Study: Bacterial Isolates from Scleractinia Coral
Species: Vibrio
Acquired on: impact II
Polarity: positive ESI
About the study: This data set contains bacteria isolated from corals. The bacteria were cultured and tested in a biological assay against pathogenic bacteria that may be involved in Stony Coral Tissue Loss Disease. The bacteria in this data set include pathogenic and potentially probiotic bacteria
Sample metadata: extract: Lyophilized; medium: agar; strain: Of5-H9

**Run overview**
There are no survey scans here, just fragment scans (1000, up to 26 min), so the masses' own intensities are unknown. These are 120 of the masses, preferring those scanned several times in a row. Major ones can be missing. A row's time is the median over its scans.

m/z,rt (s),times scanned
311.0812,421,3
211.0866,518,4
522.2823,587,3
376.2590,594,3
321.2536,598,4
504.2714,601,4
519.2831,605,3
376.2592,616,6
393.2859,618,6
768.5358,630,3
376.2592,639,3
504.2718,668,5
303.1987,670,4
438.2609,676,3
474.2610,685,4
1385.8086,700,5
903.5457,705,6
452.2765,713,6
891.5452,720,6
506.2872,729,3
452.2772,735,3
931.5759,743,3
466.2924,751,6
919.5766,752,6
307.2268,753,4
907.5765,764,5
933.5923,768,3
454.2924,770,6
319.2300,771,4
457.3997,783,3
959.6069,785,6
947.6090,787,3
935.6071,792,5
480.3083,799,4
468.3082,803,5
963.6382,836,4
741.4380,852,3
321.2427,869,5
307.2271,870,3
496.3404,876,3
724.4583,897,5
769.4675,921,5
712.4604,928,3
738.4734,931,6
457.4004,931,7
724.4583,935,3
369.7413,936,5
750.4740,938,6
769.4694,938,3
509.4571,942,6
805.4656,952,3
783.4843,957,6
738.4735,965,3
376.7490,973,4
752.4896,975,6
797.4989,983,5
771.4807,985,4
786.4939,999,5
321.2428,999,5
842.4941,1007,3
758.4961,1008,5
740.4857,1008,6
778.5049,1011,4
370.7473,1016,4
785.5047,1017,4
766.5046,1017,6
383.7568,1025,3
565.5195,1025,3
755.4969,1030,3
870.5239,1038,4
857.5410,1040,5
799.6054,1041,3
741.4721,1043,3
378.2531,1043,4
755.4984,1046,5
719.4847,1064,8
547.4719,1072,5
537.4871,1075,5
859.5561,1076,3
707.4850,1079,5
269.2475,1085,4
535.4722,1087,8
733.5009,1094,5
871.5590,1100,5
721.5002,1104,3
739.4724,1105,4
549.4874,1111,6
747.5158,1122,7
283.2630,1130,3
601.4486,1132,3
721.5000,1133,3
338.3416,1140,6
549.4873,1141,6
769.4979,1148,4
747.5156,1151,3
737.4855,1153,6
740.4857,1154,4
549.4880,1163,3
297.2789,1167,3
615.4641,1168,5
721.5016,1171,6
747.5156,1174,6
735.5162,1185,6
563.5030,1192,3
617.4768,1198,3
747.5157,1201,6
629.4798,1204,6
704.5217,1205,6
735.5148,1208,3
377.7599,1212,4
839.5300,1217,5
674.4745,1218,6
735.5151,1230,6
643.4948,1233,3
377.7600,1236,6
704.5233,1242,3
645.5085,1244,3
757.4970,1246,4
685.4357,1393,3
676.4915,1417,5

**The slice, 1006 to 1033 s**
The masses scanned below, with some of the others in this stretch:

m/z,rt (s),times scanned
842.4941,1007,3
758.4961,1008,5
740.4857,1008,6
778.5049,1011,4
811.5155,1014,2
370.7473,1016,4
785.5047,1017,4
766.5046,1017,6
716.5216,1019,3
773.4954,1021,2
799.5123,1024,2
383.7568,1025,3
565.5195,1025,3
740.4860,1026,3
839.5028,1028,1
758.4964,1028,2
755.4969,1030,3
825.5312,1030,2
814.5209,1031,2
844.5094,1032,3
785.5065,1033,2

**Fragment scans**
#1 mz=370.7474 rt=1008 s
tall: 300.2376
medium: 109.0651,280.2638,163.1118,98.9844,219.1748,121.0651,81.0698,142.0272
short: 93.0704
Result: By mass alone: 163.1118 C11H15O+, 121.0651 C8H9O+, 109.0651 C7H9O+, 81.0698 C6H9+.

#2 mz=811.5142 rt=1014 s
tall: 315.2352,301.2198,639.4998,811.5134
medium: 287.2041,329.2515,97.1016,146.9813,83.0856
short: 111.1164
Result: By mass alone: 97.1016 C7H13+, 83.0856 C6H11+.

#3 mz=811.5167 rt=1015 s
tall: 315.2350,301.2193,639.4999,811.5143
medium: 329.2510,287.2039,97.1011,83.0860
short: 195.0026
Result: By mass alone: 97.1011 C7H13+, 83.0860 C6H11+.

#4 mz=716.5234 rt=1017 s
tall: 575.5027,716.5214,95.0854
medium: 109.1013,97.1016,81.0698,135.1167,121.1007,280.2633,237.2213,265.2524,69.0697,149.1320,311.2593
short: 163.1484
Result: phosphatidylethanolamine; PE 34:2; C39H74NO8P; [M+H]+.
Assigned peaks: 716.5214 C39H75NO8P+ (precursor); 575.5027 C37H67O4+; 311.2593 C19H35O3+; 280.2633 C18H34NO+; 265.2524 C18H33O+; 237.2213 C16H29O+; 163.1484 C12H19+; 149.1320 C11H17+; 135.1167 C10H15+; 109.1013 C8H13+; 97.1016 C7H13+; 95.0854 C7H11+; 81.0698 C6H9+; 69.0697 C5H9+

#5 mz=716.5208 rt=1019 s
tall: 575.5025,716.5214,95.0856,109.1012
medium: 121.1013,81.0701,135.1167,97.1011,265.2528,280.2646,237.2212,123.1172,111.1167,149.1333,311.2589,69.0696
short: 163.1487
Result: PE 34:2, C39H74NO8P, [M+H]+; phosphatidylethanolamine by its class-specific fragments.
Assigned peaks: 716.5214 C39H75NO8P+ (precursor); 575.5025 C37H67O4+; 311.2589 C19H35O3+; 280.2646 C18H34NO+; 265.2528 C18H33O+; 237.2212 C16H29O+; 163.1487 C12H19+; 149.1333 C11H17+; 135.1167 C10H15+; 123.1172 C9H15+; 111.1167 C8H15+; 109.1012 C8H13+; 97.1011 C7H13+; 95.0856 C7H11+; 81.0701 C6H9+; 69.0696 C5H9+

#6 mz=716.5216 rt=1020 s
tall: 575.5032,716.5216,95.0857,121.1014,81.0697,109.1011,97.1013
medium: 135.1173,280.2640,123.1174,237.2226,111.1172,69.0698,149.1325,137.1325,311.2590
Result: Level 3: PE 34:2 | C39H74NO8P | [M+H]+.
Assigned peaks: 716.5216 C39H75NO8P+ (precursor); 575.5032 C37H67O4+; 311.2590 C19H35O3+; 280.2640 C18H34NO+; 149.1325 C11H17+; 137.1325 C10H17+; 135.1173 C10H15+; 123.1174 C9H15+; 111.1172 C8H15+; 109.1011 C8H13+; 97.1013 C7H13+; 95.0857 C7H11+; 81.0697 C6H9+; 69.0698 C5H9+

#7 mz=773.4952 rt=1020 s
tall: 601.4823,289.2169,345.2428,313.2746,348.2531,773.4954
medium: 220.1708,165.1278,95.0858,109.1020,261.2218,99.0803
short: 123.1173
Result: By mass alone: 165.1278 C11H17O+, 99.0803 C6H11O+, 95.0858 C7H11+.

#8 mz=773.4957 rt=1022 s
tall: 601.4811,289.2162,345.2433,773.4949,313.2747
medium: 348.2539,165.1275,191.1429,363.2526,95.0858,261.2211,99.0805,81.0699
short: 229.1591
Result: By mass alone: 165.1275 C11H17O+, 99.0805 C6H11O+, 95.0858 C7H11+, 81.0699 C6H9+.

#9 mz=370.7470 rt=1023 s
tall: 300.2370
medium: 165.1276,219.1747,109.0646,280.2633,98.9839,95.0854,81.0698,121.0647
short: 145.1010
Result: By mass alone: 165.1276 C11H17O+, 121.0647 C8H9O+, 109.0646 C7H9O+, 95.0854 C7H11+, 81.0698 C6H9+.

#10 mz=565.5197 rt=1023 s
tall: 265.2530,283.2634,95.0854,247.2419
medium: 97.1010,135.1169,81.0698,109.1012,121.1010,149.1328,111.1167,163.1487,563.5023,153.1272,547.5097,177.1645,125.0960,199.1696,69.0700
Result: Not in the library, but it fragments like DG 36:2 offset by -56.0262 = -C3H4O. 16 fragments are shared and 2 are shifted. That gives C36H68O4 ([M+H]+). The link is tentative.
Assigned peaks: 547.5097 C36H67O3+ loss of H2O; 283.2634 C18H35O2+; 265.2530 C18H33O+; 247.2419 C18H31+; 199.1696 C12H23O2+; 177.1645 C13H21+; 163.1487 C12H19+; 153.1272 C10H17O+; 149.1328 C11H17+; 135.1169 C10H15+; 125.0960 C8H13O+; 111.1167 C8H15+; 109.1012 C8H13+; 97.1010 C7H13+; 95.0854 C7H11+; 81.0698 C6H9+; 69.0700 C5H9+

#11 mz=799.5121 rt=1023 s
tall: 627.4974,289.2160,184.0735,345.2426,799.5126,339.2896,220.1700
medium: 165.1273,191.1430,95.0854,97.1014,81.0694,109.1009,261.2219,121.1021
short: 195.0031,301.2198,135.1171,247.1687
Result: By mass alone: 165.1273 C11H17O+, 109.1009 C8H13+, 97.1014 C7H13+, 95.0854 C7H11+, 81.0694 C6H9+.

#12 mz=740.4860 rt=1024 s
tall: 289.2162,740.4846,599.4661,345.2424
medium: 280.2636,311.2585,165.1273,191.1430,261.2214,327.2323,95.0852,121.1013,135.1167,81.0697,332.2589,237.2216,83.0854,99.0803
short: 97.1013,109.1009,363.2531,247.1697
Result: Best ion formula, uncertain: C40H71NO9P+.
Assigned peaks: 740.4846 C40H71NO9P+ (precursor); 599.4661 C38H63O5+; 363.2531 C22H35O4+; 345.2424 C22H33O3+; 332.2589 C21H34NO2+; 327.2323 C22H31O2+; 311.2585 C19H35O3+; 289.2162 C19H29O2+; 280.2636 C18H34NO+; 261.2214 C18H29O+; 247.1697 C16H23O2+; 237.2216 C16H29O+; 191.1430 C13H19O+; 165.1273 C11H17O+; 135.1167 C10H15+; 109.1009 C8H13+; 99.0803 C6H11O+; 97.1013 C7H13+; 95.0852 C7H11+; 83.0854 C6H11+; 81.0697 C6H9+

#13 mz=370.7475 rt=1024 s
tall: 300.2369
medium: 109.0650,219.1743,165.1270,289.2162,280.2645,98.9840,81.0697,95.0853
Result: By mass alone: 109.0650 C7H9O+, 95.0853 C7H11+, 81.0697 C6H9+.

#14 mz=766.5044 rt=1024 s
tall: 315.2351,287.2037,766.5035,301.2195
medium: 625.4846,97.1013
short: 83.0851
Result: Neutral losses: C2H8NO4P to 625.4846. By mass alone: 97.1013 C7H13+.

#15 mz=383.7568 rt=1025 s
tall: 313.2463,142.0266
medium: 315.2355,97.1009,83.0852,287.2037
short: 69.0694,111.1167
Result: By mass alone: 97.1009 C7H13+, 83.0852 C6H11+.

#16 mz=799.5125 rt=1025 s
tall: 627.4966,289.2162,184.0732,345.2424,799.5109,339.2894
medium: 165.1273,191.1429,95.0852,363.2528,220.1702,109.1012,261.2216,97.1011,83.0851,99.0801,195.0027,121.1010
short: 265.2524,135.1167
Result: By mass alone: 165.1273 C11H17O+, 109.1012 C8H13+, 97.1011 C7H13+, 95.0852 C7H11+, 83.0851 C6H11+.

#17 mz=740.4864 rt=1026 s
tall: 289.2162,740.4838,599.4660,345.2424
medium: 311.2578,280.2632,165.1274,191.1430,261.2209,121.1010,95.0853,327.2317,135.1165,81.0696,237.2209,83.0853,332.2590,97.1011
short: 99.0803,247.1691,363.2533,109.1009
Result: Best ion formula, uncertain: C40H71NO9P+.
Assigned peaks: 740.4838 C40H71NO9P+ (precursor); 363.2533 C22H35O4+; 345.2424 C22H33O3+; 332.2590 C21H34NO2+; 327.2317 C22H31O2+; 311.2578 C19H35O3+; 289.2162 C19H29O2+; 280.2632 C18H34NO+; 261.2209 C18H29O+; 247.1691 C16H23O2+; 237.2209 C16H29O+; 191.1430 C13H19O+; 165.1274 C11H17O+; 135.1165 C10H15+; 109.1009 C8H13+; 99.0803 C6H11O+; 97.1011 C7H13+; 95.0853 C7H11+; 83.0853 C6H11+; 81.0696 C6H9+

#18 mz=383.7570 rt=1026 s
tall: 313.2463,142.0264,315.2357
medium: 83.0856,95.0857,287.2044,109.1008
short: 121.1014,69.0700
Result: By mass alone: 109.1008 C8H13+, 95.0857 C7H11+, 83.0856 C6H11+.

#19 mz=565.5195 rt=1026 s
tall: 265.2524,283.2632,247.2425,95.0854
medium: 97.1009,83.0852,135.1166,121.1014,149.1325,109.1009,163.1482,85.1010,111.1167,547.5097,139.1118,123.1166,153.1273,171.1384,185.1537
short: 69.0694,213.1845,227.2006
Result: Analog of DG 36:2; mass difference -56.0262, -C3H4O. (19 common, 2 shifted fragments) So [M+H]+ of C36H68O4. Treat the relationship as a lead only.
Assigned peaks: 547.5097 C36H67O3+ loss of H2O; 283.2632 C18H35O2+; 265.2524 C18H33O+; 247.2425 C18H31+; 213.1845 C13H25O2+; 171.1384 C10H19O2+; 163.1482 C12H19+; 153.1273 C10H17O+; 149.1325 C11H17+; 139.1118 C9H15O+; 135.1166 C10H15+; 123.1166 C9H15+; 111.1167 C8H15+; 109.1009 C8H13+; 97.1009 C7H13+; 95.0854 C7H11+; 85.1010 C6H13+; 83.0852 C6H11+; 69.0694 C5H9+

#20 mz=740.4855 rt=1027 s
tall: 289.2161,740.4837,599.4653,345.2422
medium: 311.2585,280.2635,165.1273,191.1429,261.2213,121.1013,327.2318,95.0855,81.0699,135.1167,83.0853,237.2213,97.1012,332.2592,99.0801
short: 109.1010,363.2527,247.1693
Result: Best ion formula, uncertain: C40H71NO9P+.
Assigned peaks: 740.4837 C40H71NO9P+ (precursor); 363.2527 C22H35O4+; 345.2422 C22H33O3+; 332.2592 C21H34NO2+; 327.2318 C22H31O2+; 311.2585 C19H35O3+; 289.2161 C19H29O2+; 280.2635 C18H34NO+; 261.2213 C18H29O+; 247.1693 C16H23O2+; 237.2213 C16H29O+; 191.1429 C13H19O+; 165.1273 C11H17O+; 135.1167 C10H15+; 109.1010 C8H13+; 99.0801 C6H11O+; 97.1012 C7H13+; 95.0855 C7H11+; 83.0853 C6H11+; 81.0699 C6H9+

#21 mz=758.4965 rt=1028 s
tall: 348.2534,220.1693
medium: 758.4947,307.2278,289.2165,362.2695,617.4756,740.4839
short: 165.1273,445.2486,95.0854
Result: Ion C40H73NO10P+, likely [M+H]+ of C40H72NO10P; structure open.
Possible structures for C40H72NO10P [M+H]+ (probability): CCC=CCC=CCC=CCCCCCCCC(=O)NC(COP(=O)(O)OCC(O)COC(=O)CCCCCCCCCCCCCCC)C(=O)O (51%); not listed (49%)
Assigned peaks: 758.4947 C40H73NO10P+ (precursor); 740.4839 C40H71NO9P+ loss of H2O; 617.4756 C38H65O6+; 362.2695 C22H36NO3+; 348.2534 C21H34NO3+; 307.2278 C19H31O3+; 289.2165 C19H29O2+; 220.1693 C14H22NO+; 165.1273 C11H17O+; 95.0854 C7H11+

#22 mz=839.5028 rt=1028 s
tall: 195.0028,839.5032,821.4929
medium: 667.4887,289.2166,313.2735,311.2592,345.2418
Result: Best ion formula, uncertain: C43H77NaO12P+.
Assigned peaks: 839.5032 C43H77NaO12P+ (precursor); 821.4929 C43H75NaO11P+ loss of H2O; 345.2418 C22H33O3+; 313.2735 C19H37O3+; 311.2592 C19H35O3+; 289.2166 C19H29O2+; 195.0028 C3H9NaO6P+

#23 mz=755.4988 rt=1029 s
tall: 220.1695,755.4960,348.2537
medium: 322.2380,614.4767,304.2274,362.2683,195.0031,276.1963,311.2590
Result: Formula candidates: C47H67N2O6+, score 0.14.

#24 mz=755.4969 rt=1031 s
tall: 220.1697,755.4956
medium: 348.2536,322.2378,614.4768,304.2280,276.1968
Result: Formula candidates: C40H72N2O9P+, score 0.22.

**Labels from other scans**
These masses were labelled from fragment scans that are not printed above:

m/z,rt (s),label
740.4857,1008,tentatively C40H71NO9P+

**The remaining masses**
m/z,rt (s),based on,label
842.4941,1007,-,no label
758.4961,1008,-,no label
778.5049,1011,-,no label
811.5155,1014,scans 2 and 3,no label
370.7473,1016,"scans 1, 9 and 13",no label
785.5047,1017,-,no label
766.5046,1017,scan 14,no label
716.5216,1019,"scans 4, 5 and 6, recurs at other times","PE 34:2, C39H74NO8P [M+H]+ (perhaps background, or a peak's tail)"
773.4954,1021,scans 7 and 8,no label
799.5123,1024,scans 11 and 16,no label
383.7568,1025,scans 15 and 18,no label
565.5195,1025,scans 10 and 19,probably C36H68O4 [M+H]+
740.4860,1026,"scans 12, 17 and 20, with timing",probably [M+H-H2O]+ of the molecule that gives 758.4964 (C40H72NO10P)
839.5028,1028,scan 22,tentatively C43H77NaO12P+
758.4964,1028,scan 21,probably C40H72NO10P [M+H]+
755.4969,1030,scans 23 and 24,no label
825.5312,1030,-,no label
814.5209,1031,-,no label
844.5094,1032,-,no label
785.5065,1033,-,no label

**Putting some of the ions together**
- At 1028 s, 2 masses probably come from one molecule, C40H72NO10P: 758.4964 [M+H]+ and 740.4860 [M+H-H2O]+.